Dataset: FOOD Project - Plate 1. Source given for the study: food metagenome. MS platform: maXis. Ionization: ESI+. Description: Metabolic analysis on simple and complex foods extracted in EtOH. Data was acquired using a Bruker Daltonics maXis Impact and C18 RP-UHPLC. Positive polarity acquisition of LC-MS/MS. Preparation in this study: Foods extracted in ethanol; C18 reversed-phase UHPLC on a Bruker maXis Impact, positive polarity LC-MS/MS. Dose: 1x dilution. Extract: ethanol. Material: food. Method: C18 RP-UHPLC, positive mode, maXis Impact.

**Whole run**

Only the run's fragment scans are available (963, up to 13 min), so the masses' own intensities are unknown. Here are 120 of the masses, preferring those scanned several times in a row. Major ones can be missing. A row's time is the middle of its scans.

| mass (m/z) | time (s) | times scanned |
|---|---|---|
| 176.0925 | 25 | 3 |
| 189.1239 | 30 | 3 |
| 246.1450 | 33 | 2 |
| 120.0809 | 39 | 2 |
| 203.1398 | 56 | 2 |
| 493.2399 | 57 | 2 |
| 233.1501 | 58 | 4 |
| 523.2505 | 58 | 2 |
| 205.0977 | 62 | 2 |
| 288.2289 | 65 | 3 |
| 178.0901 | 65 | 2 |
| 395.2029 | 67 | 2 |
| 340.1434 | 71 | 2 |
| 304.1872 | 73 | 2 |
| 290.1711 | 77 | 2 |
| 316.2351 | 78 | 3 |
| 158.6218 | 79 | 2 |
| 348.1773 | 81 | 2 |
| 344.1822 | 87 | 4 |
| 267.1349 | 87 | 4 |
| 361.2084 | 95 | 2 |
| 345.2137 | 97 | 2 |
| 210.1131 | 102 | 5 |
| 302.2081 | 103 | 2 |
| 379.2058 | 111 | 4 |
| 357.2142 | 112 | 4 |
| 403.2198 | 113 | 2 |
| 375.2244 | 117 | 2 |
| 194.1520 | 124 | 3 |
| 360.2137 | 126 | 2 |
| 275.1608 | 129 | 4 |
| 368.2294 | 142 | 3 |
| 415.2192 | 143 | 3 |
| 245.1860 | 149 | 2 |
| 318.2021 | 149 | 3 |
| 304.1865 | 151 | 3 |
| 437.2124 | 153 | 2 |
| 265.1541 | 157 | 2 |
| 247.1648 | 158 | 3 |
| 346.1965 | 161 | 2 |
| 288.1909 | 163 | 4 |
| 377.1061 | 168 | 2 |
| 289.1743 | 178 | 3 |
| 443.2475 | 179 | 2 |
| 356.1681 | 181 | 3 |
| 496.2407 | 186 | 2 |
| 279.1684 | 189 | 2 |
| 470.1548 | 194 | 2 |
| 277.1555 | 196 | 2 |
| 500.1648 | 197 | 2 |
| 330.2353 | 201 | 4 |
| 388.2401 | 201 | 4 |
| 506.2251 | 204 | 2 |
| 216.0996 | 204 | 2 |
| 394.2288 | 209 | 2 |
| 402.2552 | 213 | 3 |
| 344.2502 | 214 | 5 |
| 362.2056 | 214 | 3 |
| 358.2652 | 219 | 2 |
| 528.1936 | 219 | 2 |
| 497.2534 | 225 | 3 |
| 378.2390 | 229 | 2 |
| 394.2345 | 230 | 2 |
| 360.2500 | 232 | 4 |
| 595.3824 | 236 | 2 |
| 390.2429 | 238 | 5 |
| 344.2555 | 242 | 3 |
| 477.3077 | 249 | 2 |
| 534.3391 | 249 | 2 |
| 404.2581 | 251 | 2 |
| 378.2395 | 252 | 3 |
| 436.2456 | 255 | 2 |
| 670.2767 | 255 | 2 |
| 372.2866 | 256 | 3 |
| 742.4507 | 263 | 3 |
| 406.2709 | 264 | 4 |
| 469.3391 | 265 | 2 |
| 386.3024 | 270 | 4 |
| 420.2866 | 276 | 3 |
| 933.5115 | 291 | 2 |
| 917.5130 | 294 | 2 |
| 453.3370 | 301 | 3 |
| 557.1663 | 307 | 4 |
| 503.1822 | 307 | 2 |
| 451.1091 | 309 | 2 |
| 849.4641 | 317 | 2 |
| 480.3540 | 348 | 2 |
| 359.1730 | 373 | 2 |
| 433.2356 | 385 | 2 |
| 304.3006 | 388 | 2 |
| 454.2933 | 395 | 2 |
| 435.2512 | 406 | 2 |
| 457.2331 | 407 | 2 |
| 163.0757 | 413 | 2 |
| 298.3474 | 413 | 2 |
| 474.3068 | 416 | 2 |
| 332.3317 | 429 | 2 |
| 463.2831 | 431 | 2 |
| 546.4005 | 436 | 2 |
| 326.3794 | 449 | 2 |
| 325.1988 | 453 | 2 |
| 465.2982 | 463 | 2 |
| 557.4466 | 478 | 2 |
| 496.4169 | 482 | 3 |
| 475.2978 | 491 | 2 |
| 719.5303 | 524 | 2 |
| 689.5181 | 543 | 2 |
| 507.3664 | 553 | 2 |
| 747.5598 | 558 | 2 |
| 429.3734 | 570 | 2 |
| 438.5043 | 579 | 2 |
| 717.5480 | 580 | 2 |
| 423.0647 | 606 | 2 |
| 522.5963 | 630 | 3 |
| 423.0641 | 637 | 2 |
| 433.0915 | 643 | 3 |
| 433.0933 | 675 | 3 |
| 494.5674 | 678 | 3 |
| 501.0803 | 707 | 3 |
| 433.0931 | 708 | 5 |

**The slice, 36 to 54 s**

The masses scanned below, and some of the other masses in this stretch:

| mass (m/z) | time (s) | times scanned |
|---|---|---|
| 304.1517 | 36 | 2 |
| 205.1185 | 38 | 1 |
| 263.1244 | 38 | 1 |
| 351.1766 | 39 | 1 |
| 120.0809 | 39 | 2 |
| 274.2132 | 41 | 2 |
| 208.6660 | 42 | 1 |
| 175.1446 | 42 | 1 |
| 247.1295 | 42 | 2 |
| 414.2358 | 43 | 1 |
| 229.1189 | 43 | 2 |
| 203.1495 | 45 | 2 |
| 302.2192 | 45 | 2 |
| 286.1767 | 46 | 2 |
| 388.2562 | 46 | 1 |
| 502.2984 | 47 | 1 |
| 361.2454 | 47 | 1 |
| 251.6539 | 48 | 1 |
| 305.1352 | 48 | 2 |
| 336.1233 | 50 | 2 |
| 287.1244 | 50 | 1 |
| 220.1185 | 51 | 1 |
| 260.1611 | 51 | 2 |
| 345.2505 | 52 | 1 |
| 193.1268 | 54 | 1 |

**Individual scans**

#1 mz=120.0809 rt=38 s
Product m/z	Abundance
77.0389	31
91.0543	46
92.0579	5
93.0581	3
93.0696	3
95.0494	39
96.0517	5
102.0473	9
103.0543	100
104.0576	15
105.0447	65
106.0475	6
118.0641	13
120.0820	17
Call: The ion is C8H10N+.
Peaks:
  m/z 77.0389 C6H5+
  m/z 91.0543 C7H7+
  m/z 103.0543 C8H7+

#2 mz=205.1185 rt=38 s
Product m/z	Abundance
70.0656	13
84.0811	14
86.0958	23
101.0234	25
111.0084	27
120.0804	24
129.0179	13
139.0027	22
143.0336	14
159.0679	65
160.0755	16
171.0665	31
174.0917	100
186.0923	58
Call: Small ions: 101.0234 C4H5O3+, 84.0811 C5H10N+, 70.0656 C4H8N+.

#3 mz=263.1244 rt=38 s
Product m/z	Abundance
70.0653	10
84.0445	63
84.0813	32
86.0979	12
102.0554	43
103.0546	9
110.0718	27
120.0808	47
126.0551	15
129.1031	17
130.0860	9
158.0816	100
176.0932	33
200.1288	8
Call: Ion formula probably C10H19N2O6+. Class: Carboxylic acids and derivatives.
Peaks:
  m/z 70.0653 C4H8N+
  m/z 84.0445 C4H6NO+
  m/z 84.0813 C5H10N+
  m/z 102.0554 C4H8NO2+
  m/z 103.0546 C8H7+
  m/z 126.0551 C6H8NO2+
  m/z 130.0860 C6H12NO2+
  m/z 158.0816 C7H12NO3+

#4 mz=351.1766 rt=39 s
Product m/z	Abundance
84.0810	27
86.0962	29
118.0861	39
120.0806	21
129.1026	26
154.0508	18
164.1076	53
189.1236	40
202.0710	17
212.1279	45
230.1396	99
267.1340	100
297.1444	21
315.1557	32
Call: Likely formula C14H26N2O8 ([M+H]+, ion C14H27N2O8+). Class: Carboxylic acids and derivatives.
Possible structures for C14H26N2O8 [M+H]+ (probability):
  CC(C)CC(NCC(=O)C(O)C(O)C(O)CO)C(=O)NCC(=O)O (in silico): 10%
  CCC(C)C(NCC(=O)C(O)C(O)C(O)CO)C(=O)NCC(=O)O (in silico): 4%
  not listed: 86%
Peaks:
  m/z 84.0810 C5H10N+
  m/z 86.0962 C5H12N+
  m/z 118.0861 C5H12NO2+
  m/z 154.0508 C7H8NO3+
  m/z 164.1076 C10H14NO+
  m/z 189.1236 C8H17N2O3+
  m/z 202.0710 C8H12NO5+
  m/z 212.1279 C11H18NO3+
  m/z 230.1396 C11H20NO4+
  m/z 267.1340 C13H19N2O4+
  m/z 297.1444 C14H21N2O5+
  m/z 315.1557 C14H23N2O6+

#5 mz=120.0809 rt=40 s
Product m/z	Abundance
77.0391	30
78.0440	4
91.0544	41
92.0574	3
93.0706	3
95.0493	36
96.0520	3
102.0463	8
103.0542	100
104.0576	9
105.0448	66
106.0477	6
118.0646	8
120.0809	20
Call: The ion is C8H10N+.
Peaks:
  m/z 77.0391 C6H5+
  m/z 91.0544 C7H7+
  m/z 103.0542 C8H7+

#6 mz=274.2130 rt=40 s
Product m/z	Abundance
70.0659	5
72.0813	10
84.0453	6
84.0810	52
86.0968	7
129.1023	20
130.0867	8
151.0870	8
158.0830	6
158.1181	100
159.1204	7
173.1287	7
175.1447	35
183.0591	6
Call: Ion formula probably C13H28N3O3+. Class: Carboxylic acids and derivatives.
Peaks:
  m/z 70.0659 C4H8N+
  m/z 72.0813 C4H10N+
  m/z 84.0453 C4H6NO+
  m/z 84.0810 C5H10N+
  m/z 86.0968 C5H12N+
  m/z 130.0867 C6H12NO2+
  m/z 158.1181 C8H16NO2+
  m/z 173.1287 C8H17N2O2+
  m/z 175.1447 C8H19N2O2+

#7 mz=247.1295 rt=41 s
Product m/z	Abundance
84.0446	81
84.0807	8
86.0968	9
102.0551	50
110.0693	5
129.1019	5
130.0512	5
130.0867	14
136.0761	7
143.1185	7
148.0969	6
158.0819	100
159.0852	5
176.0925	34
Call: Likely formula C10H18N2O5 ([M+H]+, ion C10H19N2O5+). Class: Carboxylic acids and derivatives.
Possible structures for C10H18N2O5 [M+H]+ (probability):
  CCOC(=O)C(CCC(=O)O)NC(=O)C(C)N: 28%
  not listed: 72%
Peaks:
  m/z 84.0446 C4H6NO+
  m/z 84.0807 C5H10N+
  m/z 86.0968 C5H12N+
  m/z 102.0551 C4H8NO2+
  m/z 130.0867 C6H12NO2+
  m/z 136.0761 C8H10NO+
  m/z 143.1185 C7H15N2O+
  m/z 148.0969 C6H14NO3+
  m/z 158.0819 C7H12NO3+
  m/z 176.0925 C7H14NO4+

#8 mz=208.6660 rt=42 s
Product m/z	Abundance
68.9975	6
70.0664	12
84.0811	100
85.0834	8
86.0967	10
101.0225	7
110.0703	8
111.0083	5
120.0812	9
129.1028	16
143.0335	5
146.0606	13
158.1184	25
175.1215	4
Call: Unknown.

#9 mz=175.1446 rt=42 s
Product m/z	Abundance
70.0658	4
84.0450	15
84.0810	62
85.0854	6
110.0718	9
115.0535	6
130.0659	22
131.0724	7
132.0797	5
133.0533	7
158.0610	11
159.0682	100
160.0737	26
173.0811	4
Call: Likely formula C8H18N2O2 ([M+H]+, ion C8H19N2O2+). Some main peaks are unassigned, so the spectrum may be mixed.

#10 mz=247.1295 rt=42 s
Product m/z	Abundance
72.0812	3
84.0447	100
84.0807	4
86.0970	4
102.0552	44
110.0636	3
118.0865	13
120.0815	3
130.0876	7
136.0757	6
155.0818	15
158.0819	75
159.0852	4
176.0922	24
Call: Likely formula C10H18N2O5 ([M+H]+, ion C10H19N2O5+). Class: Carboxylic acids and derivatives.
Possible structures for C10H18N2O5 [M+H]+ (probability):
  CCOC(=O)C(CCC(=O)O)NC(=O)C(C)N: 28%
  not listed: 72%
Peaks:
  m/z 84.0447 C4H6NO+
  m/z 102.0552 C4H8NO2+
  m/z 118.0865 C5H12NO2+
  m/z 136.0757 C8H10NO+
  m/z 155.0818 C7H11N2O2+
  m/z 158.0819 C7H12NO3+
  m/z 176.0922 C7H14NO4+

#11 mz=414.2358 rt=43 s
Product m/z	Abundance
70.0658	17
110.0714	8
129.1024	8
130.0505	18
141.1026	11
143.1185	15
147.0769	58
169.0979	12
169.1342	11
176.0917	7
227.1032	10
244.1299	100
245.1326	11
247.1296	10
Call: Likely formula C18H31N5O6 ([M+H]+, ion C18H32N5O6+). Class: Polypeptides.
Possible structures for C18H31N5O6 [M+H]+ (probability):
  CCC(C)C(NC(=O)CN)C(=O)N1CCCC1C(=O)NC(CCC(N)=O)C(=O)O (in silico): 11%
  CC(C)CC(NC(=O)CN)C(=O)N1CCCC1C(=O)NC(CCC(N)=O)C(=O)O (in silico): 5%
  not listed: 84%
Peaks:
  m/z 70.0658 C4H8N+
  m/z 110.0714 C5H8N3+
  m/z 130.0505 C5H8NO3+
  m/z 141.1026 C7H13N2O+
  m/z 143.1185 C7H15N2O+
  m/z 147.0769 C5H11N2O3+
  m/z 169.0979 C8H13N2O2+
  m/z 169.1342 C9H17N2O+
  m/z 176.0917 C7H14NO4+
  m/z 227.1032 C10H15N2O4+
  m/z 244.1299 C10H18N3O4+
  m/z 247.1296 C10H19N2O5+

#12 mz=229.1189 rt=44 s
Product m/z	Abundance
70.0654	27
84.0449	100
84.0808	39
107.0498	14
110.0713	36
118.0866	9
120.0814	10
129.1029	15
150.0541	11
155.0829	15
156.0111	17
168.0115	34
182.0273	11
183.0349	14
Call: Ion formula probably C10H17N2O4+. Class: Carboxylic acids and derivatives.
Peaks:
  m/z 70.0654 C4H8N+
  m/z 84.0449 C4H6NO+
  m/z 84.0808 C5H10N+
  m/z 107.0498 C7H7O+
  m/z 118.0866 C5H12NO2+
  m/z 155.0829 C7H11N2O2+

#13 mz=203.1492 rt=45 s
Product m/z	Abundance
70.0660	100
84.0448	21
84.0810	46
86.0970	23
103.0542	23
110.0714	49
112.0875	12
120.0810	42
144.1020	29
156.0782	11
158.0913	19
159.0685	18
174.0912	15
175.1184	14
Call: Mass differences fit C2H4 to 175.1184, C2H7N to 158.0913. Small ions: 86.0970 C5H12N+, 84.0810 C5H10N+, 84.0448 C4H6NO+, 70.0660 C4H8N+.

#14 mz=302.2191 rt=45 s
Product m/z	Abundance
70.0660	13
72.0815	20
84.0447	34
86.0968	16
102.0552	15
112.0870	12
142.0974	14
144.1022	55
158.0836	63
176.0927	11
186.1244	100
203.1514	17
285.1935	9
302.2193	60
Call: Ion formula probably C13H28N5O3+.
Peaks:
  m/z 70.0660 C4H8N+
  m/z 72.0815 C4H10N+
  m/z 84.0447 C4H6NO+
  m/z 86.0968 C5H12N+
  m/z 102.0552 C4H8NO2+
  m/z 112.0870 C5H10N3+
  m/z 142.0974 C6H12N3O+
  m/z 144.1022 C7H14NO2+
  m/z 158.0836 C10H10N2+•
  m/z 186.1244 C8H16N3O2+
  m/z 203.1514 C8H19N4O2+
  m/z 285.1935 C13H25N4O3+
  m/z 302.2193 C13H28N5O3+ precursor

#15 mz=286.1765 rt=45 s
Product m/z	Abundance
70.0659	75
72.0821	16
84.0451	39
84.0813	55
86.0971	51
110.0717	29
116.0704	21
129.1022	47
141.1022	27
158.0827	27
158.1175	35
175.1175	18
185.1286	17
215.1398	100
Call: Likely formula C13H23N3O4 ([M+H]+, ion C13H24N3O4+).
Possible structures for C13H23N3O4 [M+H]+ (probability):
  Ala-Pro-Val, CC(N)C(=O)N1CCCC1C(=O)NC(C(=O)O)C(C)C: 27%
  not listed: 73%
Peaks:
  m/z 70.0659 C4H8N+
  m/z 84.0451 C4H6NO+
  m/z 84.0813 C5H10N+
  m/z 86.0971 C5H12N+
  m/z 110.0717 C5H8N3+
  m/z 116.0704 C5H10NO2+
  m/z 141.1022 C7H13N2O+
  m/z 158.1175 C8H16NO2+
  m/z 185.1286 C9H17N2O2+
  m/z 215.1398 C10H19N2O3+

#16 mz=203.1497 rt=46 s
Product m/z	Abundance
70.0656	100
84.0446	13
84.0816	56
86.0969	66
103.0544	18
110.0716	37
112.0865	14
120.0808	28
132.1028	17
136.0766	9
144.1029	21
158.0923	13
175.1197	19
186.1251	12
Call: Precursor ion composition C8H19N4O2+; no structure assigned.
Peaks:
  m/z 70.0656 C4H8N+
  m/z 84.0446 C4H6NO+
  m/z 84.0816 C5H10N+
  m/z 86.0969 C5H12N+
  m/z 110.0716 C5H8N3+
  m/z 112.0865 C5H10N3+
  m/z 132.1028 C6H14NO2+
  m/z 144.1029 C7H14NO2+
  m/z 158.0923 C6H12N3O2+
  m/z 175.1197 C6H15N4O2+
  m/z 186.1251 C8H16N3O2+

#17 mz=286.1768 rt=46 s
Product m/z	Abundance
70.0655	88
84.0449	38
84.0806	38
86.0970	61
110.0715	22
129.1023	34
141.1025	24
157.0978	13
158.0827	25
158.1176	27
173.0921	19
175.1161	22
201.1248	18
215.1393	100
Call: Likely formula C13H23N3O4 ([M+H]+, ion C13H24N3O4+).
Possible structures for C13H23N3O4 [M+H]+ (probability):
  Ala-Pro-Val, CC(N)C(=O)N1CCCC1C(=O)NC(C(=O)O)C(C)C: 27%
  not listed: 73%
Peaks:
  m/z 70.0655 C4H8N+
  m/z 84.0449 C4H6NO+
  m/z 84.0806 C5H10N+
  m/z 86.0970 C5H12N+
  m/z 110.0715 C5H8N3+
  m/z 141.1025 C7H13N2O+
  m/z 157.0978 C7H13N2O2+
  m/z 158.1176 C8H16NO2+
  m/z 173.0921 C7H13N2O3+
  m/z 215.1393 C10H19N2O3+

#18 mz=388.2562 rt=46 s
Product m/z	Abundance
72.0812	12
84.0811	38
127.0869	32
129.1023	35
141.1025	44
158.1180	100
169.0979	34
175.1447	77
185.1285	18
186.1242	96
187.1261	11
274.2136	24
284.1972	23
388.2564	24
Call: Likely formula C17H33N5O5 ([M+H]+, ion C17H34N5O5+).
Possible structures for C17H33N5O5 [M+H]+ (probability):
  CCOC(=O)C(CCCCN)NC(=O)C(NC(=O)C(N)CC(N)=O)C(C)C (in silico): 13%
  not listed: 87%
Peaks:
  m/z 72.0812 C4H10N+
  m/z 84.0811 C5H10N+
  m/z 127.0869 C6H11N2O+
  m/z 141.1025 C7H13N2O+
  m/z 158.1180 C8H16NO2+
  m/z 169.0979 C8H13N2O2+
  m/z 175.1447 C8H19N2O2+
  m/z 185.1285 C9H17N2O2+
  m/z 186.1242 C8H16N3O2+
  m/z 274.2136 C13H28N3O3+
  m/z 284.1972 C14H26N3O3+
  m/z 388.2564 C17H34N5O5+ precursor

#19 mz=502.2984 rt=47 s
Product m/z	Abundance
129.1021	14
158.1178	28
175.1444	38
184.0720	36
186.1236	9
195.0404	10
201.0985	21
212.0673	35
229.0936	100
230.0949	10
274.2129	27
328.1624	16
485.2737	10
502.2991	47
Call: Mass differences fit NH3 to 485.2737. Small ions: 158.1178 C8H16NO2+.

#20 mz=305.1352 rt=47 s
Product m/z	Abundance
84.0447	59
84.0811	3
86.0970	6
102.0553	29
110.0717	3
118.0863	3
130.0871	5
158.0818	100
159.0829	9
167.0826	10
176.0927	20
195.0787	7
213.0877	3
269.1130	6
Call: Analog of .gamma.-Glutamyl-L-glutamic Acid (NC(CCC(=O)NC(CCC(=O)O)C(=O)O)C(=O)O); mass difference +28.0313, +C2H4. (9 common, 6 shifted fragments) Ion C12H21N2O7+, neutral C12H20N2O7. Treat the relationship as a lead only.
Peaks:
  m/z 84.0447 C4H6NO+
  m/z 84.0811 C5H10N+
  m/z 102.0553 C4H8NO2+
  m/z 130.0871 C6H12NO2+
  m/z 158.0818 C7H12NO3+
  m/z 176.0927 C7H14NO4+
  m/z 269.1130 C12H17N2O5+

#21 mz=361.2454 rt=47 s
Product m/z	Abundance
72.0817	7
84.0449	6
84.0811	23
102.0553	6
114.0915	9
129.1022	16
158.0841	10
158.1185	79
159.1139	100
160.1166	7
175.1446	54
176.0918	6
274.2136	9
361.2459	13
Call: Likely formula C16H32N4O5 ([M+H]+, ion C16H33N4O5+).
Peaks:
  m/z 72.0817 C4H10N+
  m/z 84.0449 C4H6NO+
  m/z 84.0811 C5H10N+
  m/z 102.0553 C4H8NO2+
  m/z 114.0915 C6H12NO+
  m/z 158.1185 C8H16NO2+
  m/z 159.1139 C7H15N2O2+
  m/z 175.1446 C8H19N2O2+
  m/z 176.0918 C7H14NO4+
  m/z 274.2136 C13H28N3O3+
  m/z 361.2459 C16H33N4O5+ precursor

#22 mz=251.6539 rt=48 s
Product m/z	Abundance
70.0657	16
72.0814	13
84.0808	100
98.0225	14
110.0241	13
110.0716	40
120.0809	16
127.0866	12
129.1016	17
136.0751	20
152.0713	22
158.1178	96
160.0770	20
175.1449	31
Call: No annotation.

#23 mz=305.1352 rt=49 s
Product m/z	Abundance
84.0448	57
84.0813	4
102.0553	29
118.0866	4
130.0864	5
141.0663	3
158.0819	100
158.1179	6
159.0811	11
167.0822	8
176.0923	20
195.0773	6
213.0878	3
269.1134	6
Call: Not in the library, but it fragments like .gamma.-Glutamyl-L-glutamic Acid (NC(CCC(=O)NC(CCC(=O)O)C(=O)O)C(=O)O) offset by +28.0313 = +C2H4. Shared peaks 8, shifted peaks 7. That gives C12H20N2O7 ([M+H]+). The formula is firmer than the structure.
Peaks:
  m/z 84.0448 C4H6NO+
  m/z 84.0813 C5H10N+
  m/z 102.0553 C4H8NO2+
  m/z 130.0864 C6H12NO2+
  m/z 158.0819 C7H12NO3+
  m/z 158.1179 C8H16NO2+
  m/z 159.0811 C11H11O+
  m/z 176.0923 C7H14NO4+
  m/z 269.1134 C12H17N2O5+

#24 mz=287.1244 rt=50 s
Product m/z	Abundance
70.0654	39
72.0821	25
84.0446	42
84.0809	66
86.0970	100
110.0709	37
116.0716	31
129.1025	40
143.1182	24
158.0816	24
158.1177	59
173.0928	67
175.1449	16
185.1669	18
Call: The ion is C12H19N2O6+. Another ion of the same compound would help confirm this.
Peaks:
  m/z 70.0654 C4H8N+
  m/z 84.0446 C4H6NO+
  m/z 84.0809 C5H10N+
  m/z 86.0970 C5H12N+
  m/z 116.0716 C5H10NO2+
  m/z 143.1182 C7H15N2O+
  m/z 158.0816 C7H12NO3+
  m/z 158.1177 C8H16NO2+
  m/z 173.0928 C7H13N2O3+

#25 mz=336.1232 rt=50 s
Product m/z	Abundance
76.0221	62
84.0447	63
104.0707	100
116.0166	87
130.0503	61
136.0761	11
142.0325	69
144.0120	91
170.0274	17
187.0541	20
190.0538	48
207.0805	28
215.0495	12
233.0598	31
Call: [M+H]+ of C12H21N3O6S; probably Glutathione ethyl ester, CCOC(=O)CNC(=O)C(CS)NC(=O)CCC(N)C(=O)O or a near isomer. Class: Carboxylic acids and derivatives.
Peaks:
  m/z 76.0221 C2H6NS+
  m/z 84.0447 C4H6NO+
  m/z 104.0707 C4H10NO2+
  m/z 116.0166 C4H6NOS+
  m/z 130.0503 C5H8NO3+
  m/z 136.0761 C8H10NO+
  m/z 142.0325 C6H8NOS+
  m/z 144.0120 C5H6NO2S+
  m/z 170.0274 C7H8NO2S+
  m/z 187.0541 C7H11N2O2S+
  m/z 190.0538 C7H12NO3S+
  m/z 207.0805 C7H15N2O3S+
  m/z 215.0495 C8H11N2O3S+
  m/z 233.0598 C8H13N2O4S+

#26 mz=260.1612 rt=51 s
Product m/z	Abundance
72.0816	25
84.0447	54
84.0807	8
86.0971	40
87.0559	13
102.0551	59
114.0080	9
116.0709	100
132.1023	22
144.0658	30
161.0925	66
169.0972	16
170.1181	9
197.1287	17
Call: Likely formula C11H21N3O4 ([M+H]+, ion C11H22N3O4+). Class: Carboxylic acids and derivatives.
Peaks:
  m/z 72.0816 C4H10N+
  m/z 84.0447 C4H6NO+
  m/z 84.0807 C5H10N+
  m/z 86.0971 C5H12N+
  m/z 87.0559 C3H7N2O+
  m/z 102.0551 C4H8NO2+
  m/z 116.0709 C5H10NO2+
  m/z 132.1023 C6H14NO2+
  m/z 144.0658 C6H10NO3+
  m/z 161.0925 C6H13N2O3+
  m/z 169.0972 C8H13N2O2+
  m/z 170.1181 C9H16NO2+
  m/z 197.1287 C10H17N2O2+

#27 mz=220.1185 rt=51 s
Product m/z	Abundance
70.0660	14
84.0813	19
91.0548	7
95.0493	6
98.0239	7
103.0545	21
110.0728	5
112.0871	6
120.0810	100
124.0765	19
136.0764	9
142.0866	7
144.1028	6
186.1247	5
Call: [M+H]+ of C9H17NO5, probably pantothenic acid, CC(C)(CO)C(O)C(=O)NCCC(=O)O.
Possible structures for C9H17NO5 [M+H]+ (probability):
  pantothenic acid, CC(C)(CO)C(O)C(=O)NCCC(=O)O: 84%
  not listed: 16%
Peaks:
  m/z 70.0660 C4H8N+
  m/z 84.0813 C5H10N+
  m/z 91.0548 C7H7+
  m/z 95.0493 C6H7O+
  m/z 98.0239 C4H4NO2+
  m/z 103.0545 C8H7+
  m/z 124.0765 C7H10NO+
  m/z 136.0764 C8H10NO+
  m/z 142.0866 C7H12NO2+
  m/z 144.1028 C7H14NO2+

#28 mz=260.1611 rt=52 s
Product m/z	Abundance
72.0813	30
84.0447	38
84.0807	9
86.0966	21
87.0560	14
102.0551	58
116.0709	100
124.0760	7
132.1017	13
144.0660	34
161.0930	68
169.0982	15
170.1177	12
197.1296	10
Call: Likely formula C11H21N3O4 ([M+H]+, ion C11H22N3O4+). Class: Carboxylic acids and derivatives.
Peaks:
  m/z 72.0813 C4H10N+
  m/z 84.0447 C4H6NO+
  m/z 84.0807 C5H10N+
  m/z 86.0966 C5H12N+
  m/z 87.0560 C3H7N2O+
  m/z 102.0551 C4H8NO2+
  m/z 116.0709 C5H10NO2+
  m/z 124.0760 C7H10NO+
  m/z 132.1017 C6H14NO2+
  m/z 144.0660 C6H10NO3+
  m/z 161.0930 C6H13N2O3+
  m/z 169.0982 C8H13N2O2+
  m/z 170.1177 C9H16NO2+
  m/z 197.1296 C10H17N2O2+

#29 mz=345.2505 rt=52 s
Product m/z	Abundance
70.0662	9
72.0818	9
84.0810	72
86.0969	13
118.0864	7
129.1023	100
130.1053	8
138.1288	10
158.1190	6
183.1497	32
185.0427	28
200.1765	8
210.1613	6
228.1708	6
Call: Tentatively Lys-Val-Val, CC(C)C(NC(=O)C(NC(=O)C(N)CCCCN)C(C)C)C(=O)O or a related isomer (C16H32N4O4, [M+H]+). Class: Polypeptides.
Possible structures for C16H32N4O4 [M+H]+ (probability):
  Lys-Val-Val, CC(C)C(NC(=O)C(NC(=O)C(N)CCCCN)C(C)C)C(=O)O: 44%
  not listed: 56%
Peaks:
  m/z 70.0662 C4H8N+
  m/z 72.0818 C4H10N+
  m/z 84.0810 C5H10N+
  m/z 86.0969 C5H12N+
  m/z 118.0864 C5H12NO2+
  m/z 138.1288 C9H16N+
  m/z 183.1497 C10H19N2O+
  m/z 200.1765 C10H22N3O+
  m/z 210.1613 C11H20N3O+
  m/z 228.1708 C11H22N3O2+

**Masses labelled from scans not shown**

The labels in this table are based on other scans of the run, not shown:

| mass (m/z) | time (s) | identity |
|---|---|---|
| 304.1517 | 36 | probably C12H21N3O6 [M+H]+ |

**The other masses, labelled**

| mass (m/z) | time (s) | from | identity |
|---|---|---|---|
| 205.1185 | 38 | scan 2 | unassigned |
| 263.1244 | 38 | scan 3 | tentatively C10H19N2O6+ |
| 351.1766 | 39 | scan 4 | probably C14H26N2O8 [M+H]+ |
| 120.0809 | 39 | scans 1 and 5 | C8H10N+ |
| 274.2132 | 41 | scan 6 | tentatively C13H28N3O3+ |
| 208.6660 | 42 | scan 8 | unassigned |
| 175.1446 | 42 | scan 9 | probably C8H18N2O2 [M+H]+ (the spectrum may be mixed) |
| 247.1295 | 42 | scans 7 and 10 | probably C10H18N2O5 [M+H]+ |
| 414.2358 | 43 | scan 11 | probably C18H31N5O6 [M+H]+ |
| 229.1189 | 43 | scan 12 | tentatively C10H17N2O4+ |
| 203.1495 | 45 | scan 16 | C8H19N4O2+ |
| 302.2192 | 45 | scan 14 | tentatively C13H28N5O3+ |
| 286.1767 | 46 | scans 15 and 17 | probably C13H23N3O4 [M+H]+ |
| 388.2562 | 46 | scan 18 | probably C17H33N5O5 [M+H]+ |
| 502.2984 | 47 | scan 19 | unassigned |
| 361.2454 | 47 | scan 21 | probably C16H32N4O5 [M+H]+ |
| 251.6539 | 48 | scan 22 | unassigned |
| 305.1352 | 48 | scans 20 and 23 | probably C12H20N2O7 [M+H]+ |
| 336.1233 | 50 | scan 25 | likely Glutathione ethyl ester or an isomer, C12H21N3O6S [M+H]+ |
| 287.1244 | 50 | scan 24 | probably C12H19N2O6+ |
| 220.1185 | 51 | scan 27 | likely pantothenic acid, C9H17NO5 [M+H]+ |
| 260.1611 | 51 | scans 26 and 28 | probably C11H21N3O4 [M+H]+ |
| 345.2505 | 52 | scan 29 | tentatively Lys-Val-Val or an isomer, C16H32N4O4 [M+H]+ |
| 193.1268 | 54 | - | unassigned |